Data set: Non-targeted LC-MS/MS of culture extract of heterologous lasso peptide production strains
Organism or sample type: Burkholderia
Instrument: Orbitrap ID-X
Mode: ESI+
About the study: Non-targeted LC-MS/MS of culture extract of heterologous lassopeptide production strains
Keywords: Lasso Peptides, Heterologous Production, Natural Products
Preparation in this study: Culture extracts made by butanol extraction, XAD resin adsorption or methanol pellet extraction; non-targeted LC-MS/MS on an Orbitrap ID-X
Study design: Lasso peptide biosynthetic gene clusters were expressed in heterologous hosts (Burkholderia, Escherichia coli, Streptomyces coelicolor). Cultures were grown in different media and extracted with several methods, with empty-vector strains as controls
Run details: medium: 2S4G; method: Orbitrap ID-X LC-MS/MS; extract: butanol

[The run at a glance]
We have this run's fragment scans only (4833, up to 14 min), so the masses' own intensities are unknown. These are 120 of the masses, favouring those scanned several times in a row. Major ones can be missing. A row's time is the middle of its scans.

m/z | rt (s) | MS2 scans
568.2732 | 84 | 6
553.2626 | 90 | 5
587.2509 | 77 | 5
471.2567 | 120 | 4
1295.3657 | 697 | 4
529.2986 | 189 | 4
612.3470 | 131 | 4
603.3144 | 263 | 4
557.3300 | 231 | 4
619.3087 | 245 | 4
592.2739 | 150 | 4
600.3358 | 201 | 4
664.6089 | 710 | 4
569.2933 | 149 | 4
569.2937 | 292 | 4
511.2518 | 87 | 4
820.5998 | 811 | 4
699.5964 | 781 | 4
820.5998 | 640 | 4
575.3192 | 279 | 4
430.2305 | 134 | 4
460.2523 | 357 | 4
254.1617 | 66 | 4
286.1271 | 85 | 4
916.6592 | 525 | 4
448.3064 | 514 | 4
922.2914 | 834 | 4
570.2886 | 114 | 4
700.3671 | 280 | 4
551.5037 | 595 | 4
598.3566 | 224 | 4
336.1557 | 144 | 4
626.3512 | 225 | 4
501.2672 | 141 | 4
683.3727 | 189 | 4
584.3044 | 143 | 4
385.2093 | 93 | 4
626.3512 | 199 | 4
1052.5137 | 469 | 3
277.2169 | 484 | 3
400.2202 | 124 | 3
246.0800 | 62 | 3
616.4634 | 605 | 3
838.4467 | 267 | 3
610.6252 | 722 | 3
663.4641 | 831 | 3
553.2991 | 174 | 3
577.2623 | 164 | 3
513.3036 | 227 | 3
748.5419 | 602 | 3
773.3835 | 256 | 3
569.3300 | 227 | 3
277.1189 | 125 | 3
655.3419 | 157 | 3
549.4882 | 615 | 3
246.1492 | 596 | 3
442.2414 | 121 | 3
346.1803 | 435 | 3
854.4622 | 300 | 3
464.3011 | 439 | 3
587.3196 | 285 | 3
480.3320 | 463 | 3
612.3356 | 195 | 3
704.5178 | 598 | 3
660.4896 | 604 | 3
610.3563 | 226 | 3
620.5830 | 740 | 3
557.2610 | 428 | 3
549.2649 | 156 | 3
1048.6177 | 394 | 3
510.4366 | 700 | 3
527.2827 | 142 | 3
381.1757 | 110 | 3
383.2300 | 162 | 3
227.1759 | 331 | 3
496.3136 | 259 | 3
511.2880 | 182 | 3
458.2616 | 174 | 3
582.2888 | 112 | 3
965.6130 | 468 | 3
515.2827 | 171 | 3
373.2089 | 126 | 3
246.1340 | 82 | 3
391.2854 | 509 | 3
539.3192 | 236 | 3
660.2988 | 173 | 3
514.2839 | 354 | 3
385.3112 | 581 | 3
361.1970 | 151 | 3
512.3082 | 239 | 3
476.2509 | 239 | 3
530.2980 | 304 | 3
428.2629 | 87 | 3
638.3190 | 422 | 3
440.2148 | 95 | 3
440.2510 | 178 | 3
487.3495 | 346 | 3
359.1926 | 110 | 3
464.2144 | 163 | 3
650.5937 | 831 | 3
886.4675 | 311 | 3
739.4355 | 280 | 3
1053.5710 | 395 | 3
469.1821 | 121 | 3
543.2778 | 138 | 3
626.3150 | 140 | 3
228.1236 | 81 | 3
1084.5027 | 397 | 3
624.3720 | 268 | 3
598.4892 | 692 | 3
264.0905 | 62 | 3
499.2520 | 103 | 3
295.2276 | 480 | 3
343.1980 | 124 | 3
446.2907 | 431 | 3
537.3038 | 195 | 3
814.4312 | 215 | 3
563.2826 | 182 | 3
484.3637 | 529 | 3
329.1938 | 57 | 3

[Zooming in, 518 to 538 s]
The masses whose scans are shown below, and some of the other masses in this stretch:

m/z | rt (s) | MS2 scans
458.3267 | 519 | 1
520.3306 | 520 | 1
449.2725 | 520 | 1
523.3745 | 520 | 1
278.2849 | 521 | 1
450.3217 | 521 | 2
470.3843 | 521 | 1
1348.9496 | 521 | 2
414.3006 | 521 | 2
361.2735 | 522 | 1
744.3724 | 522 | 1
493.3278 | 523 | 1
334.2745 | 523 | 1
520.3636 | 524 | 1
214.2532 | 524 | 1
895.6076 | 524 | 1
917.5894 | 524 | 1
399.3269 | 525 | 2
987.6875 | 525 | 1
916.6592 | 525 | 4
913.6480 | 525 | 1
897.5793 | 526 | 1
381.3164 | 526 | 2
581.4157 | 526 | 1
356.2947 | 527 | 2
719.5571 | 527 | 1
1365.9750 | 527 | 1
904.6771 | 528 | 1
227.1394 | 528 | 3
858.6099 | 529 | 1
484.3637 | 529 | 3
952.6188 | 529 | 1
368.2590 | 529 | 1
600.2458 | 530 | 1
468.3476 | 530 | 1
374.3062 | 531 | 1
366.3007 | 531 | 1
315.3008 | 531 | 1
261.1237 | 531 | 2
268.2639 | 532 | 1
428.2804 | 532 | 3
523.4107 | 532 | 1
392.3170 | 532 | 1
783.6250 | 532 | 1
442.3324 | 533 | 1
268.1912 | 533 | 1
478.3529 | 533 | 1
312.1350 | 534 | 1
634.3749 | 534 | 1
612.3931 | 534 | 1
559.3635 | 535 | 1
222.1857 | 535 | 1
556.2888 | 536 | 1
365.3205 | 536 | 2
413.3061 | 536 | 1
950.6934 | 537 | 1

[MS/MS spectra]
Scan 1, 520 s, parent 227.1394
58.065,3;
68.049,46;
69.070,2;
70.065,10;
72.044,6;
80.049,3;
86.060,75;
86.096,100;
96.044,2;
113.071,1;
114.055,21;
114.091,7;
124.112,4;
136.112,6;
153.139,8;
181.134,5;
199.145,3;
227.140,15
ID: Level 2: cyclo(L-Leu-L-4-Hyp) | C11H18N2O3 | [M+H]+ | C1(CC(C)C)NC(=O)C2CC(O)CN2C1=O No standard was run, so an isomer is possible.
Fragment ions:
- m/z 227.140 C11H19N2O3+ precursor
- m/z 199.145 C10H19N2O2+ (loss of CO)
- m/z 181.134 C10H17N2O+ (loss of CH2O2)
- m/z 153.139 C9H17N2+ (loss of C2H2O3)
- m/z 136.112 C9H14N+ (loss of C2H5NO3)
- m/z 124.112 C8H14N+ (loss of C3H5NO3)
- m/z 114.091 C6H12NO+ (loss of C5H7NO2)
- m/z 114.055 C5H8NO2+ (loss of C6H11NO)
- m/z 96.044 C5H6NO+ (loss of C6H13NO2)
- m/z 86.096 C5H12N+ (loss of C6H7NO3)
- m/z 86.060 C4H8NO+ (loss of C7H11NO2)
- m/z 80.049 C5H6N+ (loss of C6H13NO3)
- m/z 72.044 C3H6NO+ (loss of C8H13NO2)
- m/z 70.065 C4H8N+ (loss of C7H11NO3)
- m/z 69.070 C5H9+ (loss of C6H10N2O3)
- m/z 68.049 C4H6N+ (loss of C7H13NO3)
- m/z 58.065 C3H8N+ (loss of C8H11NO3)

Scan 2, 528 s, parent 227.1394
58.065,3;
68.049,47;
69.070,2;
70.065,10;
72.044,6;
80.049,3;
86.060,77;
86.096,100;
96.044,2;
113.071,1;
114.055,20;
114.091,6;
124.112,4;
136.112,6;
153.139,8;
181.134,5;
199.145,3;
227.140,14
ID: Neutral formula C11H18N2O3 ([M+H]+); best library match cyclo(L-Leu-L-4-Hyp), SMILES CC(C)CC1NC(=O)C2CC(O)CN2C1=O. Regioisomers cannot be ruled out by MS2.
Fragment ions:
- m/z 227.140 C11H19N2O3+ precursor
- m/z 199.145 C10H19N2O2+ (loss of CO)
- m/z 181.134 C10H17N2O+ (loss of CH2O2)
- m/z 153.139 C9H17N2+ (loss of C2H2O3)
- m/z 136.112 C9H14N+ (loss of C2H5NO3)
- m/z 124.112 C8H14N+ (loss of C3H5NO3)
- m/z 114.091 C6H12NO+ (loss of C5H7NO2)
- m/z 114.055 C5H8NO2+ (loss of C6H11NO)
- m/z 96.044 C5H6NO+ (loss of C6H13NO2)
- m/z 86.096 C5H12N+ (loss of C6H7NO3)
- m/z 86.060 C4H8NO+ (loss of C7H11NO2)
- m/z 80.049 C5H6N+ (loss of C6H13NO3)
- m/z 72.044 C3H6NO+ (loss of C8H13NO2)
- m/z 70.065 C4H8N+ (loss of C7H11NO3)
- m/z 69.070 C5H9+ (loss of C6H10N2O3)
- m/z 68.049 C4H6N+ (loss of C7H13NO3)
- m/z 58.065 C3H8N+ (loss of C8H11NO3)

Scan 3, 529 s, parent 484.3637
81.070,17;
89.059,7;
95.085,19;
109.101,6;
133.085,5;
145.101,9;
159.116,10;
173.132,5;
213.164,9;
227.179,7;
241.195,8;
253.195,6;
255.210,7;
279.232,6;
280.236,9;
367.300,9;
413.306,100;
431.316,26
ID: C27H50NO6+; most likely C27H46O6 as [M+NH4]+. No structure assigned. (p = 0.95).
Fragment ions:
- m/z 431.316 C27H43O4+ (loss of 2 H2O + NH3)
- m/z 413.306 C27H41O3+
- m/z 367.300 C26H39O+
- m/z 279.232 C18H31O2+
- m/z 255.210 C19H27+
- m/z 253.195 C19H25+
- m/z 241.195 C18H25+
- m/z 227.179 C17H23+
- m/z 213.164 C16H21+
- m/z 173.132 C13H17+
- m/z 159.116 C12H15+
- m/z 145.101 C11H13+
- m/z 109.101 C8H13+
- m/z 95.085 C7H11+
- m/z 81.070 C6H9+
Candidates for C27H46O6 [M+NH4]+, with the chance of each:
- 0.10 CC(CCCC(C)(O)C(=O)O)C1CCC2C3C(O)CC4CC(O)CCC4(C)C3CC(O)C12C
- 0.05 CC(CCC(O)C(C)C(=O)O)C1CCC2C3C(O)CC4CC(O)CCC4(C)C3CC(O)C12C
- 0.05 CCC1C(O)C2C(CC(O)C3(C)C(C(C)CC(CO)C(=O)O)CCC23)C2(C)CCC(O)CC12
- 0.80 other

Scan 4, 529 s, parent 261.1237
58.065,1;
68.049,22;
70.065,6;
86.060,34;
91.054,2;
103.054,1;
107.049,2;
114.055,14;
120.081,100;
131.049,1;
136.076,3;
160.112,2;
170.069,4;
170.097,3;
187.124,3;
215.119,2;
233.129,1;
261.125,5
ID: Level 3: C14H16N2O3 | [M+H]+ | cyclo(Phe-4-Hyp) or isomer | O=C1NC(Cc2ccccc2)C(=O)N2CC(O)CC12.
Fragment ions:
- m/z 261.125 C14H17N2O3+ precursor
- m/z 215.119 C13H15N2O+ (loss of CH2O2)
- m/z 187.124 C12H15N2+ (loss of C2H2O3)
- m/z 160.112 C11H14N+ (loss of C3H3NO3)
- m/z 131.049 C9H7O+ (loss of C5H10N2O2)
- m/z 120.081 C8H10N+ (loss of C6H7NO3)
- m/z 114.055 C5H8NO2+ (loss of C9H9NO)
- m/z 103.054 C8H7+ (loss of C6H10N2O3)
- m/z 91.054 C7H7+ (loss of C7H10N2O3)
- m/z 86.060 C4H8NO+ (loss of C10H9NO2)
- m/z 70.065 C4H8N+ (loss of C10H9NO3)
- m/z 68.049 C4H6N+ (loss of C10H11NO3)
- m/z 58.065 C3H8N+

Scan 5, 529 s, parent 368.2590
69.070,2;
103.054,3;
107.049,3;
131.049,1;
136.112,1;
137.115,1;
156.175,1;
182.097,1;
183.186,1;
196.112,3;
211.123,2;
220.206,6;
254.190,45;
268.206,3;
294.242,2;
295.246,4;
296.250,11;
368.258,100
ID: Composition C24H34NO2+; not identified further. (p = 0.90).
Fragment ions:
- m/z 368.258 C24H34NO2+ precursor
- m/z 296.250 C22H32+•
- m/z 268.206 C19H26N+ (loss of C5H8O2)
- m/z 254.190 C18H24N+ (loss of C6H10O2)
- m/z 220.206 C15H26N+ (loss of C9H8O2)
- m/z 196.112 C14H14N+ (loss of C10H20O2)
- m/z 107.049 C7H7O+
- m/z 103.054 C8H7+
- m/z 69.070 C5H9+

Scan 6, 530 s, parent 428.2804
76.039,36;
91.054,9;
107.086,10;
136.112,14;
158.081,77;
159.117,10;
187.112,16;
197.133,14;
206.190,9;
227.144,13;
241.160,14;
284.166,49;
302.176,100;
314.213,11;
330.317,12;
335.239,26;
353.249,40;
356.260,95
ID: Best ion formula, uncertain: C26H38NO4+. (p = 0.85). Likely class: Steroids and steroid derivatives.
Fragment ions:
- m/z 356.260 C23H34NO2+ (loss of C3H4O2)
- m/z 314.213 C20H28NO2+ (loss of C6H10O2)
- m/z 302.176 C18H24NO3+ (loss of C8H14O)
- m/z 227.144 C16H19O+
- m/z 206.190 C14H24N+
- m/z 197.133 C15H17+
- m/z 187.112 C13H15O+
- m/z 159.117 C12H15+
- m/z 158.081 C7H12NO3+
- m/z 136.112 C9H14N+
- m/z 107.086 C8H11+
- m/z 91.054 C7H7+
- m/z 76.039 C2H6NO2+

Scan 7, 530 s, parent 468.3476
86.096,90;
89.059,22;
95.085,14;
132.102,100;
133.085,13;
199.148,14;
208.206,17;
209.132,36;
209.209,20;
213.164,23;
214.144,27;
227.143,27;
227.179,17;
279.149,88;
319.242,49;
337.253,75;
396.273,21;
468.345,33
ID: Composition C30H46NO3+; not identified further. (p = 0.99).
Fragment ions:
- m/z 468.345 C30H46NO3+ precursor
- m/z 337.253 C24H33O+ (loss of C6H13NO2)
- m/z 319.242 C24H31+ (loss of C6H15NO3)
- m/z 227.179 C17H23+
- m/z 227.143 C16H19O+
- m/z 214.144 C11H20NO3+
- m/z 213.164 C16H21+
- m/z 209.132 C16H17+
- m/z 208.206 C14H26N+
- m/z 199.148 C15H19+
- m/z 132.102 C6H14NO2+
- m/z 95.085 C7H11+
- m/z 86.096 C5H12N+

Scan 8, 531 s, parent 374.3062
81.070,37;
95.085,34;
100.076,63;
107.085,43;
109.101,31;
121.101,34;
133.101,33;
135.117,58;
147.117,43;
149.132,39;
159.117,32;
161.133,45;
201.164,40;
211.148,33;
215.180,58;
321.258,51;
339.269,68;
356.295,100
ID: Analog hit: glycodeoxycholic acid | CC(CCC(=O)NCC(=O)O)C1CCC2C3CCC4CC(O)CCC4(C)C3CC(O)C12C | [M+H-H2O]+ | delta -58.0055 | -C2H2O2. That gives C24H40NO2+. Treat the relationship as a lead only.
Fragment ions:
- m/z 356.295 C24H38NO+ (loss of H2O)
- m/z 339.269 C24H35O+ (loss of H2O + NH3)
- m/z 321.258 C24H33+ (loss of 2 H2O + NH3)
- m/z 215.180 C16H23+ (loss of C8H17NO2)
- m/z 201.164 C15H21+ (loss of C9H19NO2)
- m/z 161.133 C12H17+
- m/z 159.117 C12H15+
- m/z 149.132 C11H17+
- m/z 147.117 C11H15+
- m/z 135.117 C10H15+
- m/z 133.101 C10H13+
- m/z 121.101 C9H13+
- m/z 109.101 C8H13+
- m/z 107.085 C8H11+
- m/z 100.076 C5H10NO+

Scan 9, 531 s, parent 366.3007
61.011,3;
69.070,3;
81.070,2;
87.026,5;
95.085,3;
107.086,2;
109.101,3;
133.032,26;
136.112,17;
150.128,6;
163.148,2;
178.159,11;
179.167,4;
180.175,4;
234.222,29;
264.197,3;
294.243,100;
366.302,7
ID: Composition C22H40NO3+; not identified further. (p = 0.98).
Fragment ions:
- m/z 366.302 C22H40NO3+ precursor
- m/z 294.243 C18H32NO2+ (loss of C4H8O)
- m/z 234.222 C16H28N+ (loss of C6H12O3)
- m/z 178.159 C12H20N+ (loss of C10H20O3)
- m/z 150.128 C10H16N+
- m/z 136.112 C9H14N+

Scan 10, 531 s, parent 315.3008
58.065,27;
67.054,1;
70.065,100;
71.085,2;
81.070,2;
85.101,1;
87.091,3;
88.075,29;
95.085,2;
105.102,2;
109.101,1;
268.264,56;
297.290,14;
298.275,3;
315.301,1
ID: C18H39N2O2+; most likely C18H38N2O2 as [M+H]+. No structure assigned. (p = 0.99).
Fragment ions:
- m/z 315.301 C18H39N2O2+ precursor
- m/z 297.290 C18H37N2O+ (loss of H2O)
- m/z 268.264 C17H34NO+ (loss of CH5NO)
- m/z 88.075 C4H10NO+
- m/z 70.065 C4H8N+
- m/z 58.065 C3H8N+

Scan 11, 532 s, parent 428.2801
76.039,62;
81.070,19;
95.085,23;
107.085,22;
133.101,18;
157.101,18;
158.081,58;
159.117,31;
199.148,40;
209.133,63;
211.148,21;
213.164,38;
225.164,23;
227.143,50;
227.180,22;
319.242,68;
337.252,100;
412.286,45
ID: Level 3: related to the [M+H-2H2O]+ ion of glycocholic acid, CC(CCC(O)=NCC(=O)O)C1CCC2C3C(O)CC4CC(O)CCC4(C)C3CC(O)C12C, with -H2 (-2.0157 Da). That gives C26H38NO4+.
Fragment ions:
- m/z 337.252 C24H33O+ (loss of C2H5NO3)
- m/z 319.242 C24H31+ (loss of C2H7NO4)
- m/z 227.180 C17H23+
- m/z 227.143 C16H19O+
- m/z 225.164 C17H21+
- m/z 213.164 C16H21+
- m/z 211.148 C16H19+
- m/z 209.133 C16H17+
- m/z 199.148 C15H19+
- m/z 159.117 C12H15+
- m/z 158.081 C7H12NO3+
- m/z 157.101 C12H13+
- m/z 133.101 C10H13+
- m/z 107.085 C8H11+
- m/z 95.085 C7H11+
- m/z 81.070 C6H9+
- m/z 76.039 C2H6NO2+

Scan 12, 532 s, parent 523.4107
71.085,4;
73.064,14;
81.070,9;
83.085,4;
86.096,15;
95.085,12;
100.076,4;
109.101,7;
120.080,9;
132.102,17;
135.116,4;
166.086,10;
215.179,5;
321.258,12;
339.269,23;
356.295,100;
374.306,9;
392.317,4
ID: Best ion formula, uncertain: C30H55N2O5+.

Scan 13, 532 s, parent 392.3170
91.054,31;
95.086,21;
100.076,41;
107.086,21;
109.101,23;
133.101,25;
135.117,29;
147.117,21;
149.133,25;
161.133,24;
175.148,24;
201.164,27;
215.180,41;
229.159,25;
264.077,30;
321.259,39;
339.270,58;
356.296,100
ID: [M+H]+ of C24H41NO3; a weak lead is CC(CCC(N)=O)C1CCC2C3CCC4CC(O)CCC4(C)C3CC(O)C12C or something close to it. (p = 0.52). Likely class: Steroids and steroid derivatives.
Fragment ions:
- m/z 356.296 C24H38NO+ (loss of 2 H2O)
- m/z 339.270 C24H35O+ (loss of 2 H2O + NH3)
- m/z 321.259 C24H33+
- m/z 215.180 C16H23+ (loss of C8H19NO3)
- m/z 201.164 C15H21+ (loss of C9H21NO3)
- m/z 175.148 C13H19+
- m/z 161.133 C12H17+
- m/z 149.133 C11H17+
- m/z 147.117 C11H15+
- m/z 135.117 C10H15+
- m/z 133.101 C10H13+
- m/z 109.101 C8H13+
- m/z 107.086 C8H11+
- m/z 100.076 C5H10NO+
- m/z 95.086 C7H11+
- m/z 91.054 C7H7+
Candidates for C24H41NO3 [M+H]+, with the chance of each:
- 0.38 CC(CCC(N)=O)C1CCC2C3CCC4CC(O)CCC4(C)C3CC(O)C12C
- 0.11 CC(CCC(N)=O)C1CCC2C3C(O)CC4CC(O)CCC4(C)C3CCC12C
- 0.51 other

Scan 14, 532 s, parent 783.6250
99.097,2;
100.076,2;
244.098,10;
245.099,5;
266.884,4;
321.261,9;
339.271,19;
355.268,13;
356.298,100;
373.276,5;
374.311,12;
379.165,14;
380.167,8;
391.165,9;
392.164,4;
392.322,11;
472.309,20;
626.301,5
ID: Appears at about the same time as scan 13, and the two masses fit one molecule, C24H41NO3, as [M+H]+ there and [2M+H]+ here. The ion is then C48H83N2O6+.

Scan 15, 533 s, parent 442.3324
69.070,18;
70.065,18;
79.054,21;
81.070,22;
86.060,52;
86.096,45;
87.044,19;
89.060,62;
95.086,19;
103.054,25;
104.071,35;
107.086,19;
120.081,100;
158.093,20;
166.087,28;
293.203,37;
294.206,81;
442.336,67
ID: Best ion formula, uncertain: C28H44NO3+. (p = 0.63).
Fragment ions:
- m/z 442.336 C28H44NO3+ precursor
- m/z 294.206 C17H28NO3+ (loss of C11H16)
- m/z 166.087 C9H12NO2+
- m/z 120.081 C8H10N+
- m/z 107.086 C8H11+
- m/z 104.071 C4H10NO2+
- m/z 103.054 C8H7+
- m/z 95.086 C7H11+
- m/z 87.044 C4H7O2+
- m/z 86.096 C5H12N+
- m/z 86.060 C4H8NO+
- m/z 81.070 C6H9+
- m/z 79.054 C6H7+
- m/z 70.065 C4H8N+
- m/z 69.070 C5H9+

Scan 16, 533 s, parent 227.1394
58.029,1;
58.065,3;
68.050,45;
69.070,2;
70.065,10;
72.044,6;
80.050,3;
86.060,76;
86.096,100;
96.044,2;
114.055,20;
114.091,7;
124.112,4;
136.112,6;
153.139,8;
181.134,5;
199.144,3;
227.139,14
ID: [M+H]+, C11H18N2O3, CC(C)CC1NC(=O)C2CC(O)CN2C1=O, cyclo(L-Leu-L-4-Hyp) [level 2] Stereochemistry is not determined.
Fragment ions:
- m/z 227.139 C11H19N2O3+ precursor
- m/z 199.144 C10H19N2O2+ (loss of CO)
- m/z 181.134 C10H17N2O+ (loss of CH2O2)
- m/z 153.139 C9H17N2+ (loss of C2H2O3)
- m/z 136.112 C9H14N+ (loss of C2H5NO3)
- m/z 124.112 C8H14N+ (loss of C3H5NO3)
- m/z 114.091 C6H12NO+ (loss of C5H7NO2)
- m/z 114.055 C5H8NO2+ (loss of C6H11NO)
- m/z 96.044 C5H6NO+ (loss of C6H13NO2)
- m/z 86.096 C5H12N+ (loss of C6H7NO3)
- m/z 86.060 C4H8NO+ (loss of C7H11NO2)
- m/z 80.050 C5H6N+ (loss of C6H13NO3)
- m/z 72.044 C3H6NO+ (loss of C8H13NO2)
- m/z 70.065 C4H8N+ (loss of C7H11NO3)
- m/z 69.070 C5H9+ (loss of C6H10N2O3)
- m/z 68.050 C4H6N+ (loss of C7H13NO3)
- m/z 58.065 C3H8N+ (loss of C8H11NO3)

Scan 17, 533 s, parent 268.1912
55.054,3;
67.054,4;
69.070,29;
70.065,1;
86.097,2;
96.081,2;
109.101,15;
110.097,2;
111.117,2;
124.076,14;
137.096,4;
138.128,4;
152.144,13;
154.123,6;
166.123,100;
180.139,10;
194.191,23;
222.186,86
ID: C15H26NO3+; most likely C15H25NO3 as [M+H]+. No structure assigned. (p = 0.94). Likely class: Carboxylic acids and derivatives.
Fragment ions:
- m/z 222.186 C14H24NO+ (loss of CH2O2)
- m/z 194.191 C13H24N+ (loss of C2H2O3)
- m/z 180.139 C11H18NO+ (loss of C4H8O2)
- m/z 166.123 C10H16NO+ (loss of C5H10O2)
- m/z 154.123 C9H16NO+ (loss of C6H10O2)
- m/z 152.144 C10H18N+ (loss of C5H8O3)
- m/z 137.096 C9H13O+ (loss of C6H13NO2)
- m/z 124.076 C7H10NO+ (loss of C8H16O2)
- m/z 109.101 C8H13+ (loss of C7H13NO3)
- m/z 69.070 C5H9+ (loss of C10H17NO3)
- m/z 67.054 C5H7+

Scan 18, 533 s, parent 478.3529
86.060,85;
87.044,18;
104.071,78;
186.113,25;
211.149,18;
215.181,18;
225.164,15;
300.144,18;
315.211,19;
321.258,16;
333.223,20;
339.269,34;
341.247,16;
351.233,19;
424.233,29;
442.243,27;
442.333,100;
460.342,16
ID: C28H48NO5+; most likely C28H47NO5 as [M+H]+. No structure assigned. (p = 0.90).
Fragment ions:
- m/z 460.342 C28H46NO4+ (loss of H2O)
- m/z 442.333 C28H44NO3+ (loss of 2 H2O)
- m/z 225.164 C17H21+
- m/z 186.113 C9H16NO3+
- m/z 104.071 C4H10NO2+
- m/z 87.044 C4H7O2+
- m/z 86.060 C4H8NO+
Candidates for C28H47NO5 [M+H]+, with the chance of each:
- 0.12 CC(CCC(=O)NCCCC(=O)O)C1CCC2C3CCC4CC(O)CCC4(C)C3CC(O)C12C (in silico)
- 0.88 other

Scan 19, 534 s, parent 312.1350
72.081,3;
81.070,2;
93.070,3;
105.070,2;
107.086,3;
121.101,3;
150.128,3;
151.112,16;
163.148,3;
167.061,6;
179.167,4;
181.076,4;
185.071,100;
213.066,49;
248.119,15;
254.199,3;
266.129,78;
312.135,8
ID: [M+H]+ of C17H17N3O3; best candidate, uncertain: CC(C)C(NC(=O)c1cc2c(cn1)[nH]c1ccccc12)C(=O)O. (p = 0.53).
Fragment ions:
- m/z 312.135 C17H18N3O3+ precursor
- m/z 266.129 C16H16N3O+ (loss of CH2O2)
- m/z 248.119 C16H14N3+ (loss of CH2O2 + H2O)
- m/z 213.066 C12H9N2O2+ (loss of C5H9NO)
- m/z 185.071 C11H9N2O+ (loss of C6H9NO2)
- m/z 181.076 C12H9N2+ (loss of C5H9NO3)
- m/z 167.061 C11H7N2+ (loss of C6H11NO3)
Candidates for C17H17N3O3 [M+H]+, with the chance of each:
- 0.53 CC(C)C(NC(=O)c1cc2c(cn1)[nH]c1ccccc12)C(=O)O
- 0.05 CC(C)C(NC(=O)c1nccc2c1[nH]c1ccccc12)C(=O)O (in silico)
- 0.42 other

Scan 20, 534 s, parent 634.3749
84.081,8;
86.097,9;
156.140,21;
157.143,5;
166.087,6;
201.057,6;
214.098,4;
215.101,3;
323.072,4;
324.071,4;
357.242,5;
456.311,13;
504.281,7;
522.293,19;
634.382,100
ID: Low-mass fragments fit 86.097 C5H12N+, 84.081 C5H10N+. Formula: undetermined. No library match.

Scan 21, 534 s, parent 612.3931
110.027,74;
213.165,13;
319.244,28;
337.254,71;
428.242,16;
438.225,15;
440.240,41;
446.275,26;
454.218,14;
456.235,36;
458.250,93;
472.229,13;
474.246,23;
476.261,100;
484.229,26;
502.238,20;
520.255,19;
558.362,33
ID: Losses from the precursor: 3 H2O to 558.362. Formula: undetermined. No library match.

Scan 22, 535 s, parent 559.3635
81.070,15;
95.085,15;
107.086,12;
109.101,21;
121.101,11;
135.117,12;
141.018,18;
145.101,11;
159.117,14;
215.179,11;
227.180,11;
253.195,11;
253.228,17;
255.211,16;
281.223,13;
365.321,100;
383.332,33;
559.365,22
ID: Composition C33H51O7+; not identified further. A better scan would help confirm this. (p = 0.93).
Fragment ions:
- m/z 559.365 C33H51O7+ precursor
- m/z 383.332 C27H43O+ (loss of C6H8O6)
- m/z 365.321 C27H41+ (loss of C6H10O7)
- m/z 255.211 C19H27+
- m/z 253.195 C19H25+
- m/z 227.180 C17H23+
- m/z 215.179 C16H23+
- m/z 159.117 C12H15+
- m/z 145.101 C11H13+
- m/z 141.018 C6H5O4+
- m/z 135.117 C10H15+
- m/z 121.101 C9H13+
- m/z 109.101 C8H13+
- m/z 107.086 C8H11+
- m/z 95.085 C7H11+
- m/z 81.070 C6H9+

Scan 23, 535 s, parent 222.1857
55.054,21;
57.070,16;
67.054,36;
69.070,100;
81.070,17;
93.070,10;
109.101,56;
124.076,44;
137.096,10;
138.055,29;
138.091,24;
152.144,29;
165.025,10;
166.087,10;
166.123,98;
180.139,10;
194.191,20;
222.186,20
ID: Composition C14H24NO+; not identified further. (p = 1.00).
Fragment ions:
- m/z 222.186 C14H24NO+ precursor
- m/z 194.191 C13H24N+ (loss of CO)
- m/z 180.139 C11H18NO+ (loss of C3H6)
- m/z 166.123 C10H16NO+ (loss of C4H8)
- m/z 152.144 C10H18N+ (loss of C4H6O)
- m/z 138.091 C8H12NO+ (loss of C6H12)
- m/z 137.096 C9H13O+ (loss of C5H11N)
- m/z 124.076 C7H10NO+ (loss of C7H14)
- m/z 109.101 C8H13+ (loss of C6H11NO)
- m/z 93.070 C7H9+ (loss of C7H15NO)
- m/z 81.070 C6H9+ (loss of C8H15NO)
- m/z 69.070 C5H9+ (loss of C9H15NO)
- m/z 67.054 C5H7+ (loss of C9H17NO)
- m/z 57.070 C4H9+ (loss of C10H15NO)
- m/z 55.054 C4H7+ (loss of C10H17NO)

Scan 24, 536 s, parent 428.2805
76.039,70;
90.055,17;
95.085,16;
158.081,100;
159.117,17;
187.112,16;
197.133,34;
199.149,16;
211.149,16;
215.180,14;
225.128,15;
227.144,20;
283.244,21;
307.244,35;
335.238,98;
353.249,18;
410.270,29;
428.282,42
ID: [M+H-2H2O]+ of C26H41NO6; a weak lead is 7-oxo-glycodeoxycholate, CC(CCC(=O)NCC(=O)O)C1CCC2C3C(=O)CC4CC(O)CCC4(C)C3CC(O)C12C or something close to it. (p = 0.51). Likely class: Steroids and steroid derivatives.
Fragment ions:
- m/z 428.282 C26H38NO4+ precursor
- m/z 410.270 C26H36NO3+ (loss of H2O)
- m/z 353.249 C24H33O2+ (loss of C2H5NO2)
- m/z 335.238 C24H31O+ (loss of C2H7NO3)
- m/z 227.144 C16H19O+
- m/z 225.128 C16H17O+
- m/z 215.180 C16H23+
- m/z 211.149 C16H19+
- m/z 199.149 C15H19+
- m/z 197.133 C15H17+
- m/z 187.112 C13H15O+
- m/z 159.117 C12H15+
- m/z 158.081 C7H12NO3+
- m/z 95.085 C7H11+
- m/z 90.055 C3H8NO2+
- m/z 76.039 C2H6NO2+
Candidates for C26H41NO6 [M+H-2H2O]+, with the chance of each:
- 0.26 7-oxo-glycodeoxycholate, CC(CCC(=O)NCC(=O)O)C1CCC2C3C(=O)CC4CC(O)CCC4(C)C3CC(O)C12C
- 0.74 other

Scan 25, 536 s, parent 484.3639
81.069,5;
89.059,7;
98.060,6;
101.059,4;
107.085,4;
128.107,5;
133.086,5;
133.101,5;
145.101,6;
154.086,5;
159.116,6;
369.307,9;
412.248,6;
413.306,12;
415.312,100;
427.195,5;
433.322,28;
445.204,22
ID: Best ion formula, uncertain: C27H50NO6+.

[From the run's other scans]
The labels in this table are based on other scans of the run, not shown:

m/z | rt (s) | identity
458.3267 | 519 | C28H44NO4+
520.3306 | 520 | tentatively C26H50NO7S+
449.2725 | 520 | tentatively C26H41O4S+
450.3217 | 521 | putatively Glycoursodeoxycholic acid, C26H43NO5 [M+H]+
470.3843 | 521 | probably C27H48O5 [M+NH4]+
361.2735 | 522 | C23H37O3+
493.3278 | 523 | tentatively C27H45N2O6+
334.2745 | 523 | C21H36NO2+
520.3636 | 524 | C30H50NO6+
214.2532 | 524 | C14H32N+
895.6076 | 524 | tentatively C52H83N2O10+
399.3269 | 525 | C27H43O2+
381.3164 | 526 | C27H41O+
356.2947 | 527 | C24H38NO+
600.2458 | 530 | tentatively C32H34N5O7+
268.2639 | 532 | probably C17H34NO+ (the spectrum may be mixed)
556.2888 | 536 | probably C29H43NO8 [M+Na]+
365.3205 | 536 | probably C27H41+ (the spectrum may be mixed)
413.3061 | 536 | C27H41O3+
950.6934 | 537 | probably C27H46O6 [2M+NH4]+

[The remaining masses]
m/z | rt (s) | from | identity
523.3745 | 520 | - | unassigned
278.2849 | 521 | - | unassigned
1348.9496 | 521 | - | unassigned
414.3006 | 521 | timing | probably [M+H-2H2O]+ of the molecule that gives 450.3217 (putatively Glycoursodeoxycholic acid)
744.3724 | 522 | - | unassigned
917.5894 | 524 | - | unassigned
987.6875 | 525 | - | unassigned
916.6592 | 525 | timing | probably [2M+NH4]+ of the molecule that gives 450.3217 (putatively Glycoursodeoxycholic acid)
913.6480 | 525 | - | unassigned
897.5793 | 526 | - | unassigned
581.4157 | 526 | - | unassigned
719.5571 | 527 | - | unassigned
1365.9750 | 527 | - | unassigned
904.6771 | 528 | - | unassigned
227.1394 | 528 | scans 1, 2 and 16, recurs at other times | putatively cyclo(L-Leu-L-4-Hyp) or an isomer, C11H18N2O3 [M+H]+ (perhaps background, or a peak's tail)
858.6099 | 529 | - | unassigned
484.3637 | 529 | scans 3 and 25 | probably C27H46O6 [M+NH4]+
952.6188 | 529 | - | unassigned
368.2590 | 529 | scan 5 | C24H34NO2+
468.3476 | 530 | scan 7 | C30H46NO3+
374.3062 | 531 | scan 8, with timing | probably [M+H-H2O]+ of the molecule that gives 392.3170 (C24H41NO3)
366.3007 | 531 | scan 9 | C22H40NO3+
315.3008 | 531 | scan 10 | probably C18H38N2O2 [M+H]+
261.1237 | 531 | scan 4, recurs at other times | tentatively cyclo(Phe-4-Hyp) or an isomer, C14H16N2O3 [M+H]+ (perhaps background, or a peak's tail)
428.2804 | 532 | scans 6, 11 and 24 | tentatively 7-oxo-glycodeoxycholate or an isomer, C26H41NO6 [M+H-2H2O]+
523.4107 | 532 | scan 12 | tentatively C30H55N2O5+
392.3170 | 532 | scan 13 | tentatively CC(CCC(N)=O)C1CCC2C3CCC4CC(O)CCC4(C)C3CC(O)C12C or an isomer, C24H41NO3 [M+H]+
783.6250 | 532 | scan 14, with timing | probably [2M+H]+ of the molecule that gives 392.3170 (C24H41NO3)
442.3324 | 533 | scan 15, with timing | probably [M+H-2H2O]+ of the molecule that gives 478.3529 (C28H47NO5)
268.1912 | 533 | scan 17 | probably C15H25NO3 [M+H]+
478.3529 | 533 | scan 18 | probably C28H47NO5 [M+H]+
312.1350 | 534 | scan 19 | tentatively CC(C)C(NC(=O)c1cc2c(cn1)[nH]c1ccccc12)C(=O)O, C17H17N3O3 [M+H]+
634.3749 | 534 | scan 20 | unassigned
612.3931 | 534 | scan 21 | unassigned
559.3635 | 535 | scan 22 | probably C33H51O7+
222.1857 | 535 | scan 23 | C14H24NO+

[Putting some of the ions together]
- At 521 s, 3 masses probably come from one molecule, putatively Glycoursodeoxycholic acid (C26H43NO5): 450.3217 [M+H]+, 414.3006 [M+H-2H2O]+ and 916.6592 [2M+NH4]+.
- At 532 s, 3 masses probably come from one molecule, tentatively CC(CCC(N)=O)C1CCC2C3CCC4CC(O)CCC4(C)C3CC(O)C12C or an isomer (C24H41NO3): 392.3170 [M+H]+, 374.3062 [M+H-H2O]+ and 783.6250 [2M+H]+.
- At 533 s, 2 masses probably come from one molecule, C28H47NO5: 478.3529 [M+H]+ and 442.3324 [M+H-2H2O]+.